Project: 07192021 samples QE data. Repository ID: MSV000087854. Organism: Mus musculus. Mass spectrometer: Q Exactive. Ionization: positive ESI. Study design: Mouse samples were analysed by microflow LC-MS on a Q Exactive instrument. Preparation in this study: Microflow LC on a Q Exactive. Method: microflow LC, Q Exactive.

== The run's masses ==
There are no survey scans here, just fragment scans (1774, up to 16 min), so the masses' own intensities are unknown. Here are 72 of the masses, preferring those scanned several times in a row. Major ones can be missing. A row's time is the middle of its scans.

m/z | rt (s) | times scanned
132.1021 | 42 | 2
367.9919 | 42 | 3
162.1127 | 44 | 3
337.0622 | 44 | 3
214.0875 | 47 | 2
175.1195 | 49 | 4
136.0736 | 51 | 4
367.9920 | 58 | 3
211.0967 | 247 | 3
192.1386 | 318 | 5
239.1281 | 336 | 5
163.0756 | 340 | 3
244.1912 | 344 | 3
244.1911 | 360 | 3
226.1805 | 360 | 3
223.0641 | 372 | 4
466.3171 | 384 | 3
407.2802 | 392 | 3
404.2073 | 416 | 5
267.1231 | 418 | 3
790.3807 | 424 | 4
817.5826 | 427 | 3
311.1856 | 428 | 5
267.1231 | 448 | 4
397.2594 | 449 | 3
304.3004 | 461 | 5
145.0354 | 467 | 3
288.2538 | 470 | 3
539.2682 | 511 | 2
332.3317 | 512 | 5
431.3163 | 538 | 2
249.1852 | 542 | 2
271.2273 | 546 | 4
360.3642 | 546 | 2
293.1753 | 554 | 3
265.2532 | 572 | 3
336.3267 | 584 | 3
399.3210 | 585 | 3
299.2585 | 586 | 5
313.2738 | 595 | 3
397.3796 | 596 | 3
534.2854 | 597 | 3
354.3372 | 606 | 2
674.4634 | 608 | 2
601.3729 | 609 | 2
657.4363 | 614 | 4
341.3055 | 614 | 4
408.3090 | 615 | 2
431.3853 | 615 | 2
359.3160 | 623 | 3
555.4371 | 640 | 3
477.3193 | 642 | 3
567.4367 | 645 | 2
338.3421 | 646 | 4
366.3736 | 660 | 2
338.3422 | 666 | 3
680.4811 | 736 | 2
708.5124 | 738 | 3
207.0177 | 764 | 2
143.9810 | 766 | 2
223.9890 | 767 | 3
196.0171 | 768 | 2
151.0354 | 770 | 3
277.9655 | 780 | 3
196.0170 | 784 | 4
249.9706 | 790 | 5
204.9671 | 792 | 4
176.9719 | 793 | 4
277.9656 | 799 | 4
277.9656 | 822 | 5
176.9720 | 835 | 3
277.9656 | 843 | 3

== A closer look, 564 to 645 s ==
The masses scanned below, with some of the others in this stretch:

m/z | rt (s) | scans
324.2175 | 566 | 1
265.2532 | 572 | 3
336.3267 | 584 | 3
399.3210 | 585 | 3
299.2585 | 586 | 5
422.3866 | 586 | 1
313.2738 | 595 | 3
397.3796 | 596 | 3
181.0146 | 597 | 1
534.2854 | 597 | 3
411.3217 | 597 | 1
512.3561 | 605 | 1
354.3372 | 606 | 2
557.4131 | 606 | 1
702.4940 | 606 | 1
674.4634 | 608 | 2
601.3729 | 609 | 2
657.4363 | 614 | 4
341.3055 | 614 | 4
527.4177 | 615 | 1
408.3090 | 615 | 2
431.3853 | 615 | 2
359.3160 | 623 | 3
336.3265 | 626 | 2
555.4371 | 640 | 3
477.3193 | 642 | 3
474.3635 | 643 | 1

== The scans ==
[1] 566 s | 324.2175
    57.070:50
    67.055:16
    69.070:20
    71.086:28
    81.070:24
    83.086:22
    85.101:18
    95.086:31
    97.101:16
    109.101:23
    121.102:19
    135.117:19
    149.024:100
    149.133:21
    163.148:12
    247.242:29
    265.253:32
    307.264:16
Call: Tentatively 2-O-(3-methylbutyl) 1-O-pentyl benzene-1,2-dicarboxylate, CCCCCOC(=O)c1ccccc1C(=O)OCCC(C)C or a related isomer (C18H26O4, [M+NH4]+).
Annotated peaks: m/z 163.148 C12H19+; m/z 149.133 C11H17+; m/z 149.024 C8H5O3+; m/z 135.117 C10H15+; m/z 121.102 C9H13+; m/z 109.101 C8H13+; m/z 97.101 C7H13+; m/z 95.086 C7H11+; m/z 85.101 C6H13+; m/z 83.086 C6H11+; m/z 81.070 C6H9+; m/z 71.086 C5H11+; m/z 69.070 C5H9+; m/z 67.055 C5H7+; m/z 57.070 C4H9+

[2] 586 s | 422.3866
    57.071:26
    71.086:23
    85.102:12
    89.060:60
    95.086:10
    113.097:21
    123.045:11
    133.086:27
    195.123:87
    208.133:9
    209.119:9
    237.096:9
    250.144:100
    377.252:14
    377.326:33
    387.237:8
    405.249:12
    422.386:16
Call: Ion formula probably C23H52NO5+.
Possible structures for C23H48O5 [M+NH4]+ (probability): 38% 2-[2-[2-(2-pentadecoxyethoxy)ethoxy]ethoxy]ethanol, CCCCCCCCCCCCCCCOCCOCCOCCOCCO; 62% none of these
Annotated peaks: m/z 422.386 C23H52NO5+ precursor; m/z 377.326 C21H45O5+ (C2H7N lost); m/z 195.123 C8H19O5+; m/z 113.097 C7H13O+; m/z 95.086 C7H11+; m/z 85.102 C6H13+; m/z 71.086 C5H11+; m/z 57.071 C4H9+

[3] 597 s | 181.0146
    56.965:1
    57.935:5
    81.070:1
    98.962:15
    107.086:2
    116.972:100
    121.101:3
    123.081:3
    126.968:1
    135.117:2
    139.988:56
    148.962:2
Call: Likely inorganic or metal-containing ion.

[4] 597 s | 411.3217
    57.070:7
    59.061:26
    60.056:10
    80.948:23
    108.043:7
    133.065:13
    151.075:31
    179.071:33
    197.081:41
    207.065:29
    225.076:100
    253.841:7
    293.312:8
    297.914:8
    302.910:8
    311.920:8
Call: Unknown.

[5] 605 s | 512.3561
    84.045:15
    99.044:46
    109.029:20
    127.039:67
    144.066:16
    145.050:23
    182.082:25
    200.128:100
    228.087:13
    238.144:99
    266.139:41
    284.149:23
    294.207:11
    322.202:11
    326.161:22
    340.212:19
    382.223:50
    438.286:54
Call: Ion formula probably C28H50NO7+.
Annotated peaks: m/z 438.286 C24H40NO6+ (C4H10O lost); m/z 382.223 C20H32NO6+; m/z 340.212 C18H30NO5+; m/z 326.161 C16H24NO6+; m/z 322.202 C18H28NO4+; m/z 294.207 C17H28NO3+; m/z 284.149 C14H22NO5+; m/z 266.139 C14H20NO4+; m/z 238.144 C13H20NO3+; m/z 228.087 C10H14NO5+; m/z 200.128 C10H18NO3+; m/z 182.082 C9H12NO3+; m/z 145.050 C6H9O4+; m/z 144.066 C6H10NO3+; m/z 127.039 C6H7O3+; m/z 109.029 C6H5O2+; m/z 99.044 C5H7O2+; m/z 84.045 C4H6NO+

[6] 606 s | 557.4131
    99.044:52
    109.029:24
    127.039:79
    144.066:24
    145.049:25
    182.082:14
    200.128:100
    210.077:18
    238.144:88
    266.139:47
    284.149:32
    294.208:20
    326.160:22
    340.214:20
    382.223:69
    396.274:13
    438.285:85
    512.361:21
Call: Unassigned.

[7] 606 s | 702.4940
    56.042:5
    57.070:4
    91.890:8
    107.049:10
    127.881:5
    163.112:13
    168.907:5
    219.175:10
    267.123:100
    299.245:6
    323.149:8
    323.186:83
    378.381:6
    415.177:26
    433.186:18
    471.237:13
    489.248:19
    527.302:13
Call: Tentatively COCC(COC)(COC(=O)CCc1cc(C(C)(C)C)c(O)c(C(C)(C)C)c1)COC(=O)CCc1cc(C(C)(C)C)c(O)c(C(C)(C)C)c1 or a related isomer (C41H64O8, [M+NH4]+).
Annotated peaks: m/z 489.248 C27H37O8+; m/z 433.186 C23H29O8+; m/z 323.186 C18H27O5+; m/z 323.149 C17H23O6+; m/z 267.123 C14H19O5+; m/z 219.175 C15H23O+; m/z 163.112 C11H15O+; m/z 107.049 C7H7O+; m/z 57.070 C4H9+

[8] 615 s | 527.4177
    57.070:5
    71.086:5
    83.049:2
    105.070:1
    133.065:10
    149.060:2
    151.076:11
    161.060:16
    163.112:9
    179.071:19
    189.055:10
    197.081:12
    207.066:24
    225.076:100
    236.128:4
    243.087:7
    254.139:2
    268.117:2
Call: Not annotated.

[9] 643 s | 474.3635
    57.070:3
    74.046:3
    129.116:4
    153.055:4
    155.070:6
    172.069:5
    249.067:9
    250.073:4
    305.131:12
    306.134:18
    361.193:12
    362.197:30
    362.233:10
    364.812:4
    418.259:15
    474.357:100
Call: Unknown.

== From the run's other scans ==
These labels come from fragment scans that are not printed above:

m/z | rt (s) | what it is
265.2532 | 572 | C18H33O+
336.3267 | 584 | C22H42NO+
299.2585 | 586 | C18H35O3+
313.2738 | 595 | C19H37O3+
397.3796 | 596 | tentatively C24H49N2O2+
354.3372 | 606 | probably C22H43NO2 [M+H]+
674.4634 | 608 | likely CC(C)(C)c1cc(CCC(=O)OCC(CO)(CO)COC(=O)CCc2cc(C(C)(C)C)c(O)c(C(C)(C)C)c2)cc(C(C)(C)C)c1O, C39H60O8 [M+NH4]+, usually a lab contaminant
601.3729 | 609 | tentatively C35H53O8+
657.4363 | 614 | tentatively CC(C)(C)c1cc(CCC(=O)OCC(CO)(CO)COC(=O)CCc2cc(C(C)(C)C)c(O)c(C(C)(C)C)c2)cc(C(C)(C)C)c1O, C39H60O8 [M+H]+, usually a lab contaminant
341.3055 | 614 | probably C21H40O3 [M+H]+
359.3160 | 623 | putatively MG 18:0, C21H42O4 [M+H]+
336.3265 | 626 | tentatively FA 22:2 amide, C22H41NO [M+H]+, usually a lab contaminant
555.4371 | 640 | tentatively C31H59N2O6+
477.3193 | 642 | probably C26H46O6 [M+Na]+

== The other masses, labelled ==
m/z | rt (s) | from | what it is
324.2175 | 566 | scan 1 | tentatively 2-O-(3-methylbutyl) 1-O-pentyl benzene-1,2-dicarboxylate or an isomer, C18H26O4 [M+NH4]+, usually a lab contaminant
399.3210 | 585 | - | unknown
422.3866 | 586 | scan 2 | tentatively C23H52NO5+
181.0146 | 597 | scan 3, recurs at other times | probably an inorganic or metal-containing ion (perhaps background, or a peak's tail)
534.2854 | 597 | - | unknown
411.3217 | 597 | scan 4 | unknown
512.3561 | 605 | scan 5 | tentatively C28H50NO7+
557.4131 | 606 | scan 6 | unknown
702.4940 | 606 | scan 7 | tentatively COCC(COC)(COC(=O)CCc1cc(C(C)(C)C)c(O)c(C(C)(C)C)c1)COC(=O)CCc1cc(C(C)(C)C)c(O)c(C(C)(C)C)c1 or an isomer, C41H64O8 [M+NH4]+, usually a lab contaminant
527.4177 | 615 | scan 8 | unknown
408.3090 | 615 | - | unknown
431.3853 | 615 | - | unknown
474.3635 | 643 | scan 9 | unknown